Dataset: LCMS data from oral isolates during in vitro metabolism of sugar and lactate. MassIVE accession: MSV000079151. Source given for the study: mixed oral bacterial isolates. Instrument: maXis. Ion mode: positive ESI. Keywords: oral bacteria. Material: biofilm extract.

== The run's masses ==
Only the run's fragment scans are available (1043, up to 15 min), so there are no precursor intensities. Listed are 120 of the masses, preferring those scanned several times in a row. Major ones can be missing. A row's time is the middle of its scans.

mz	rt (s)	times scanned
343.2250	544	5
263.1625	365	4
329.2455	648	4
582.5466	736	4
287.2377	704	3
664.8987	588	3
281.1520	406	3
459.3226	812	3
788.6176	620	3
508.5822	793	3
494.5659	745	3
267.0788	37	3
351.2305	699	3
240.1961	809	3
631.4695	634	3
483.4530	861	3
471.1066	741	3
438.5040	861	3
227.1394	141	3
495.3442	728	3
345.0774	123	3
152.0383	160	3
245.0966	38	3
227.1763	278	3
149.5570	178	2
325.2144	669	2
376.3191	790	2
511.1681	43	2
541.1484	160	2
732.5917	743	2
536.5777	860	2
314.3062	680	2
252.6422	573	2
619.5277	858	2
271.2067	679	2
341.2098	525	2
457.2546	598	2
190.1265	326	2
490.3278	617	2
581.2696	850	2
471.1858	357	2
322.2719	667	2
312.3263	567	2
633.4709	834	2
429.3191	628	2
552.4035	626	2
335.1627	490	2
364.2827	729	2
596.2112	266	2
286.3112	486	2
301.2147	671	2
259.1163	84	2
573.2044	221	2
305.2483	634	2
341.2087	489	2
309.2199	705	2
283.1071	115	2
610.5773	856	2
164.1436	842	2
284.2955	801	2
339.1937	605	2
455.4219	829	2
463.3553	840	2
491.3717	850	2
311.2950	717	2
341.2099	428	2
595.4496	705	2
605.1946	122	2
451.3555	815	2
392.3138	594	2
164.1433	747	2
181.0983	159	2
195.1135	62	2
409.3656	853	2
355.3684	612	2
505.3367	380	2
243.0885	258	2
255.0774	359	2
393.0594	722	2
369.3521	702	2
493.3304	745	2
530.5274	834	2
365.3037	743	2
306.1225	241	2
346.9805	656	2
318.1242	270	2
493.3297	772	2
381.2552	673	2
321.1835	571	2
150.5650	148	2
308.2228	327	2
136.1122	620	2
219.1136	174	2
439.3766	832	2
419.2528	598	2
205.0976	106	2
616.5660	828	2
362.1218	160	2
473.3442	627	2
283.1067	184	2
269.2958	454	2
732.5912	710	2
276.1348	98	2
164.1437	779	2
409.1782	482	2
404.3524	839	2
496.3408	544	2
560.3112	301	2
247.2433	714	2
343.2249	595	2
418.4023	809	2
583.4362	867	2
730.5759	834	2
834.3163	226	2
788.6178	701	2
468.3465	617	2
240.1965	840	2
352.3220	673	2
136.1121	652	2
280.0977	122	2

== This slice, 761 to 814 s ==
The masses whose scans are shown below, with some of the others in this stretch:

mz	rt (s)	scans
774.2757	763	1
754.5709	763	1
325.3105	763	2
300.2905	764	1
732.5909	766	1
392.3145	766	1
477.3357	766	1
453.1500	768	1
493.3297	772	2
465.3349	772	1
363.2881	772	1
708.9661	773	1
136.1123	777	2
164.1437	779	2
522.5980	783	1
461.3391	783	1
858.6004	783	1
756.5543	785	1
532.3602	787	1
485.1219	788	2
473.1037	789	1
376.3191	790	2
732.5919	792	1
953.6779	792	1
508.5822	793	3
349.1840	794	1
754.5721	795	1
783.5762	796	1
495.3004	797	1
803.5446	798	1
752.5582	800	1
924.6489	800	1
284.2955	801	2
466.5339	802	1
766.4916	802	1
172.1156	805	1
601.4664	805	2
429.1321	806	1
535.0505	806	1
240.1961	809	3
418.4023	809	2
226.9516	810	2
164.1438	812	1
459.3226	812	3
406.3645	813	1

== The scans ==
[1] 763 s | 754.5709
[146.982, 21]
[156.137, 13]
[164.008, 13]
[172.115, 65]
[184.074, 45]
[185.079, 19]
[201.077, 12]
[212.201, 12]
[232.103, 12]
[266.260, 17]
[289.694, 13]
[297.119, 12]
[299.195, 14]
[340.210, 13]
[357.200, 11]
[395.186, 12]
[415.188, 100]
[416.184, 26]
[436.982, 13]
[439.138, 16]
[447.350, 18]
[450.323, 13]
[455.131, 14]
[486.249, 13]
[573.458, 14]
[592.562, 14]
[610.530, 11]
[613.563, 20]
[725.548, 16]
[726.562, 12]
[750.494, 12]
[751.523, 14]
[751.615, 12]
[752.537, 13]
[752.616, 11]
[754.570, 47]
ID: A weak lead: PE O-36:1, C41H82NO7P, [M+Na]+. Another ion of the same compound would help confirm this.
Assigned peaks: 156.137 C9H18NO+; 212.201 C13H26NO+; 415.188 C18H33NaO7P+; 416.184 C17H32NNaO7P+; 725.548 C40H79NaO7P+ loss of CH3N; 754.570 precursor

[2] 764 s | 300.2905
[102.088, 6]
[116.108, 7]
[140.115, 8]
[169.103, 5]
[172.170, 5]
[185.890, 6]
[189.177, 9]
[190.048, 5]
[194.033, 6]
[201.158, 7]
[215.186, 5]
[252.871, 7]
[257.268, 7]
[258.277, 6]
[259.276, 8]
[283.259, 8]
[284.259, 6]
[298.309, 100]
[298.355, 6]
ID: Ion formula probably C18H38NO2+. Much of the strong signal is not assigned to this ion.

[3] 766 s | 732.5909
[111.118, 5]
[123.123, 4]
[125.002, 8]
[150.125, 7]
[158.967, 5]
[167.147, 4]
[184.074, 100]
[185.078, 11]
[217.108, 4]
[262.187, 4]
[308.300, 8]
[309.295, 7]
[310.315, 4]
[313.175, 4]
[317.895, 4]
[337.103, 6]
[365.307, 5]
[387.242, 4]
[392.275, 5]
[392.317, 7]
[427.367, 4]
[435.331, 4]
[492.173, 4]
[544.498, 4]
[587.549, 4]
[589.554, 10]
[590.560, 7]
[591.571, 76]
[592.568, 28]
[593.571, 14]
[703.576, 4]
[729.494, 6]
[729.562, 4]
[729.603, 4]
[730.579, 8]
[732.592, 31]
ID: Appears at about the same time as scan 1, and together they fit one molecule, C41H82NO7P, as [M+Na]+ there and [M+H]+ here. The ion is then C41H83NO7P+.
Assigned peaks: 111.118 C8H15+; 158.967 CH4O7P+; 313.175 C13H30O6P+; 392.317 C24H42NO3+; 587.549 C36H76O3P+; 589.554 C39H73O3+; 590.560 C35H77NO3P+; 591.571 C39H75O3+; 592.568 C38H74NO3+; 732.592 precursor

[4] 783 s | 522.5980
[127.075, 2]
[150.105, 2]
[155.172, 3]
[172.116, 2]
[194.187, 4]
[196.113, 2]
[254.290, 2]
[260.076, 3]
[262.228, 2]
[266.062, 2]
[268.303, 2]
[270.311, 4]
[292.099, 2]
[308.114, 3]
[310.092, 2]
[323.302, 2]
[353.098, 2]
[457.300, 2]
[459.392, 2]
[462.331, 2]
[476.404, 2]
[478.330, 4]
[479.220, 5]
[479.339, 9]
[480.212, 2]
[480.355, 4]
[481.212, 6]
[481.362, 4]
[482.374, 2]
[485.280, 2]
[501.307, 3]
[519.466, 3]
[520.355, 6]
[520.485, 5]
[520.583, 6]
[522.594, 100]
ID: Ion formula probably C36H76N+. This scan alone may not settle the call.

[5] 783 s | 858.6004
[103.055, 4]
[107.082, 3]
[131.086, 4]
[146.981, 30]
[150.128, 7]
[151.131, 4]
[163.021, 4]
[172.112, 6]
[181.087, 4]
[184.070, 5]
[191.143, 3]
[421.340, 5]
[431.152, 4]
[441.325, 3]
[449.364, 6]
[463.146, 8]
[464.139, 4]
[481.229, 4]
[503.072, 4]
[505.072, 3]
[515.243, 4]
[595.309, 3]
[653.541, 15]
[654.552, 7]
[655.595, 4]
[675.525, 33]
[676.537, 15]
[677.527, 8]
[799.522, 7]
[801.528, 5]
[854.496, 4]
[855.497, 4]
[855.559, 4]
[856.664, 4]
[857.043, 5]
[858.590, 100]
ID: Ion formula probably C48H86NNaO8P+. Likely class: Glycerophospholipids.
Assigned peaks: 103.055 C8H7+; 131.086 C10H11+; 146.981 C2H5NaO4P+; 150.128 C10H16N+; 172.112 C12H14N+; 191.143 C13H19O+; 799.522 C45H77NaO8P+ loss of C3H9N; 858.590 precursor

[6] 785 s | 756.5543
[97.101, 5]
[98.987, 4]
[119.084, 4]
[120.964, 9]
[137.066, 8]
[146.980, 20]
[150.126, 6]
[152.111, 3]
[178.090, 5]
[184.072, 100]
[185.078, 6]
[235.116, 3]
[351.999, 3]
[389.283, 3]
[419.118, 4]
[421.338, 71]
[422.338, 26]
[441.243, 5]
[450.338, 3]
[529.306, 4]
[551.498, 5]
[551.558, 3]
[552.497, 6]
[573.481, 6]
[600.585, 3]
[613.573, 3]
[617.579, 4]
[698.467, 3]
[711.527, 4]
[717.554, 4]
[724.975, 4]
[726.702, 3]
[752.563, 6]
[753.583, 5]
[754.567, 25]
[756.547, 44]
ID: C42H79NO8P+; most likely C42H78NO8P as [M+H]+. No structure assigned.
Assigned peaks: 97.101 C7H13+; 150.126 C10H16N+; 184.072 C5H15NO4P+; 185.078 C9H13O4+; 422.338 C22H49NO4P+; 552.497 C34H66NO4+; 756.547 precursor

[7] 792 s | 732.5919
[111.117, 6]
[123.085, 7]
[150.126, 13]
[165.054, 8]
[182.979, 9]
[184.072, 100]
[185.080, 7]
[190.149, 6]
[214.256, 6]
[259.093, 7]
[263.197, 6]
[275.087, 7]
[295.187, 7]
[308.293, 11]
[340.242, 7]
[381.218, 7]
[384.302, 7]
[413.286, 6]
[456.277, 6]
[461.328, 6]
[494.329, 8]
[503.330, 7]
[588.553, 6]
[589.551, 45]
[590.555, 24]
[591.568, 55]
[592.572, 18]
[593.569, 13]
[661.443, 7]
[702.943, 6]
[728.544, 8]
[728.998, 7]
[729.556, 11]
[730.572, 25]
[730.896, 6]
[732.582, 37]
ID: Ion formula probably C41H83NO7P+. Likely class: Glycerophospholipids.
Assigned peaks: 111.117 C8H15+; 150.126 C10H16N+; 165.054 C9H9O3+; 184.072 C5H15NO4P+; 185.080 C9H13O4+; 295.187 C17H27O4+; 308.293 C20H38NO+; 591.568 C39H75O3+; 732.582 precursor

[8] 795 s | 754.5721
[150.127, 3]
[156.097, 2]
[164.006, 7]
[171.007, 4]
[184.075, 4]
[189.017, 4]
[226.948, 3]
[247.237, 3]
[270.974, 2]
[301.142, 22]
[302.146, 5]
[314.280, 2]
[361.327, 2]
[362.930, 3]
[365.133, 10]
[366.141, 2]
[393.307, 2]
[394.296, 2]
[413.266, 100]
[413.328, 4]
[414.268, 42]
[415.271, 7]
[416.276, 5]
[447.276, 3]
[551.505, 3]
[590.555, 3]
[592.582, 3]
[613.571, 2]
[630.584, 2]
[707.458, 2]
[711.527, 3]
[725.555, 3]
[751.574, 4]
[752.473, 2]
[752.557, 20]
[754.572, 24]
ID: A weak lead: PE O-36:1, C41H82NO7P, [M+Na]+. Another ion of the same compound would help confirm this.
Assigned peaks: 164.006 C2H8NNaO4P+; 184.075 C12H10NO+; 754.572 precursor

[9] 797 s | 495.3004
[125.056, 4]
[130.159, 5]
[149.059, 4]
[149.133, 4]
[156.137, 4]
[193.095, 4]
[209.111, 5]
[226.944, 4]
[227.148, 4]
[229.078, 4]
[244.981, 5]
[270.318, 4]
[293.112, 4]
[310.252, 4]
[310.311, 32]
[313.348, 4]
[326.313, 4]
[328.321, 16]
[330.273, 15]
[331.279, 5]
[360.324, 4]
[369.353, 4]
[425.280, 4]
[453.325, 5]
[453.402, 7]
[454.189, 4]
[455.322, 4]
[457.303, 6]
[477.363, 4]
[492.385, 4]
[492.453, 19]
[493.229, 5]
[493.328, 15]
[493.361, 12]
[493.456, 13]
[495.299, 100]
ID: Low-mass fragments fit 149.133 C11H17+, 130.159 C8H20N+.

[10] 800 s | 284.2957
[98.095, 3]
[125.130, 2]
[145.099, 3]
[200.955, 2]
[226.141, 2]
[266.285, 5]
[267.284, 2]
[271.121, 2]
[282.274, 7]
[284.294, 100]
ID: C18H38NO+; most likely C18H37NO as [M+H]+. No structure assigned.

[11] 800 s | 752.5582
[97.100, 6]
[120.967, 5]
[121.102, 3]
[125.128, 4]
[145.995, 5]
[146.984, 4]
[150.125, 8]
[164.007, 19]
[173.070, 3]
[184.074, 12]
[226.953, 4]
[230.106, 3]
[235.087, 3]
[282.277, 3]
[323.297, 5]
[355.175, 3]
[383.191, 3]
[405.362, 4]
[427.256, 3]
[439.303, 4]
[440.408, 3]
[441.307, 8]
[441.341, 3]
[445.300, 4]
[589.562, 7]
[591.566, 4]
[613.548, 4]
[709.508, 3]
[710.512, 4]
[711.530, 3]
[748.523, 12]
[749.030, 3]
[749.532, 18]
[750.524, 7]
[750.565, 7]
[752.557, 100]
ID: A weak lead: PE O-36:2, C41H80NO7P, [M+Na]+. Another ion of the same compound would help confirm this.
Assigned peaks: 97.100 C7H13+; 120.967 C2H2O4P+; 121.102 C9H13+; 146.984 C4H4O4P+; 150.125 C8H17NNa+; 164.007 C2H8NNaO4P+; 282.277 C18H36NO+; 323.297 C21H39O2+; 440.408 C27H54NO3+; 589.562 C36H78O3P+; 709.508 C39H75NaO7P+ loss of C2H5N; 710.512 C38H74NNaO7P+ loss of C3H6; 752.557 precursor

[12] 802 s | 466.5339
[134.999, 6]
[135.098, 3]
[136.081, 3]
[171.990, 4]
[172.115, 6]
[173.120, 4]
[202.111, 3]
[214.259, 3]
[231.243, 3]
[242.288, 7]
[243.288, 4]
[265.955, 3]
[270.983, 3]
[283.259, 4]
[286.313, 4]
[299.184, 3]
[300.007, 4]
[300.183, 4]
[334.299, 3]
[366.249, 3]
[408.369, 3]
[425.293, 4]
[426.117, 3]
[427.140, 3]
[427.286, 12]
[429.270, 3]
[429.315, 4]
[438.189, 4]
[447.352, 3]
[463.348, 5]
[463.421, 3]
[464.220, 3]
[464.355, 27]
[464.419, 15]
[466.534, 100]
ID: Ion formula probably C32H68N+. This scan alone may not settle the call.

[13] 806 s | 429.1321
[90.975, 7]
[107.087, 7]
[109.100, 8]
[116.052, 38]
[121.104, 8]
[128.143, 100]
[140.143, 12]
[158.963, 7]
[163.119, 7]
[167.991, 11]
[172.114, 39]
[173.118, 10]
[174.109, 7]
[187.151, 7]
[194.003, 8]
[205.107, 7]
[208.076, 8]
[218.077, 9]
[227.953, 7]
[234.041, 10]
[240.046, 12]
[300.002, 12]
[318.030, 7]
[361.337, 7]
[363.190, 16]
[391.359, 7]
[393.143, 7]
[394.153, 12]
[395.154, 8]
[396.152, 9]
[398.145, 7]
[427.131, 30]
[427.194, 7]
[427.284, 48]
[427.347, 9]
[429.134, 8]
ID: Low-mass fragments fit 140.143 C9H18N+, 128.143 C8H18N+, 107.087 C8H11+.

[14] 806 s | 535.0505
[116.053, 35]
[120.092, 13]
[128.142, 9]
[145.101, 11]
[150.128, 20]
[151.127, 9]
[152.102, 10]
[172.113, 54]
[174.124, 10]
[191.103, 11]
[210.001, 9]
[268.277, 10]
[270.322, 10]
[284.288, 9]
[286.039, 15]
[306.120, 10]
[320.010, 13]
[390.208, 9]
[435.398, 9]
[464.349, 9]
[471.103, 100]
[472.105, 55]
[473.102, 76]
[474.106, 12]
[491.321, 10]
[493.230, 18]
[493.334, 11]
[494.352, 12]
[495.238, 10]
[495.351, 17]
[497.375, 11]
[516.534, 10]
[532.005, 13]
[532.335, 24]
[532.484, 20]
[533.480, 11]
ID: Low-mass fragments fit 150.128 C10H16N+, 128.142 C8H18N+.

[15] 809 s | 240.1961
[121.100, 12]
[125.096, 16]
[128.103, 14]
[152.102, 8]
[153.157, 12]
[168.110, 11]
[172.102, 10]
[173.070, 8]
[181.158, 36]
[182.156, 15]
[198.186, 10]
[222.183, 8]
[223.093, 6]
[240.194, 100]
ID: Ion formula probably C14H26NO2+.

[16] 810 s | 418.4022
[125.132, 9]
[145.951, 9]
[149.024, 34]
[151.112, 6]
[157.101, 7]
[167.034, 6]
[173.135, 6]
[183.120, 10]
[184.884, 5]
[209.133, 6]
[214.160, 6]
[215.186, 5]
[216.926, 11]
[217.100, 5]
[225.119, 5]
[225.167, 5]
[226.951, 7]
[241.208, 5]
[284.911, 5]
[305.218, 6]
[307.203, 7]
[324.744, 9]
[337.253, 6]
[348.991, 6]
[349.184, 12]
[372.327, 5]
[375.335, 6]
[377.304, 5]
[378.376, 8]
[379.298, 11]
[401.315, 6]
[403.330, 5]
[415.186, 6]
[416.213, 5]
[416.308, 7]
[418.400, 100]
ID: Ion formula probably C26H53NNaO+. Another ion of the same compound would help confirm this.

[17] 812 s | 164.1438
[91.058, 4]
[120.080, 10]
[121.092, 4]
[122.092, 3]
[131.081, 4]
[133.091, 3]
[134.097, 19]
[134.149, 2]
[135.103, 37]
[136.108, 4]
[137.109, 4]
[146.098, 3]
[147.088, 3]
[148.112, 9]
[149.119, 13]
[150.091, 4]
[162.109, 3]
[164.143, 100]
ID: C11H18N+; most likely C11H17N as [M+H]+. No structure assigned. This scan alone may not settle the call.
Assigned peaks: 120.080 C8H10N+ loss of C3H8; 134.097 C9H12N+ loss of C2H6; 148.112 C10H14N+ loss of CH4; 164.143 precursor

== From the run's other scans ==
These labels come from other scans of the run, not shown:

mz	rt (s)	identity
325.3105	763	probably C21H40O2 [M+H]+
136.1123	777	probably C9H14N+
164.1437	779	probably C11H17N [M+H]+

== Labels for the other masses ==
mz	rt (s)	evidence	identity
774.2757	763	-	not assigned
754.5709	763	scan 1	tentatively PE O-36:1, C41H82NO7P [M+Na]+
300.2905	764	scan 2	tentatively C18H38NO2+ (the spectrum may be mixed)
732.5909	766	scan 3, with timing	probably [M+H]+ of the molecule that gives 754.5709 (tentatively PE O-36:1)
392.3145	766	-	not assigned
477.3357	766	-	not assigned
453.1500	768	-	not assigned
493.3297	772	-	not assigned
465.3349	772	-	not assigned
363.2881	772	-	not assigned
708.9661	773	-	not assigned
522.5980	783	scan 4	tentatively C36H76N+
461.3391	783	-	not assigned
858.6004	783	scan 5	tentatively C48H86NNaO8P+
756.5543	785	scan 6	probably C42H78NO8P [M+H]+
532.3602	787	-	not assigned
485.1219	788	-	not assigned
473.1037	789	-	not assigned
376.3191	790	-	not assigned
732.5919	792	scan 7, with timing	probably [M+H]+ of the molecule that gives 754.5721 (tentatively PE O-36:1)
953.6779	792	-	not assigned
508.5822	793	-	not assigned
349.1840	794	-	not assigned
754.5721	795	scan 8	tentatively PE O-36:1, C41H82NO7P [M+Na]+
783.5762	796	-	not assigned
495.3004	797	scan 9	not assigned
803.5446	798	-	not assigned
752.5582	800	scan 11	tentatively PE O-36:2, C41H80NO7P [M+Na]+
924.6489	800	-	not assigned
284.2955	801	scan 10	probably C18H37NO [M+H]+
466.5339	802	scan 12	tentatively C32H68N+
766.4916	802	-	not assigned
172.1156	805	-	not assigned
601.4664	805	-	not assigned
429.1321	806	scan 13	not assigned
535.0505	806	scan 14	not assigned
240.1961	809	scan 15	tentatively C14H26NO2+
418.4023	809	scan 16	tentatively C26H53NNaO+
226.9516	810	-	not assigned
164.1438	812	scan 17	probably C11H17N [M+H]+
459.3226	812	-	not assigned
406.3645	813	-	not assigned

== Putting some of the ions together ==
- At 763 s, 2 masses probably come from one molecule, tentatively PE O-36:1 (C41H82NO7P): 754.5709 [M+Na]+ and 732.5909 [M+H]+.
- At 795 s, 2 masses probably come from one molecule, tentatively PE O-36:1 (C41H82NO7P): 754.5721 [M+Na]+ and 732.5919 [M+H]+.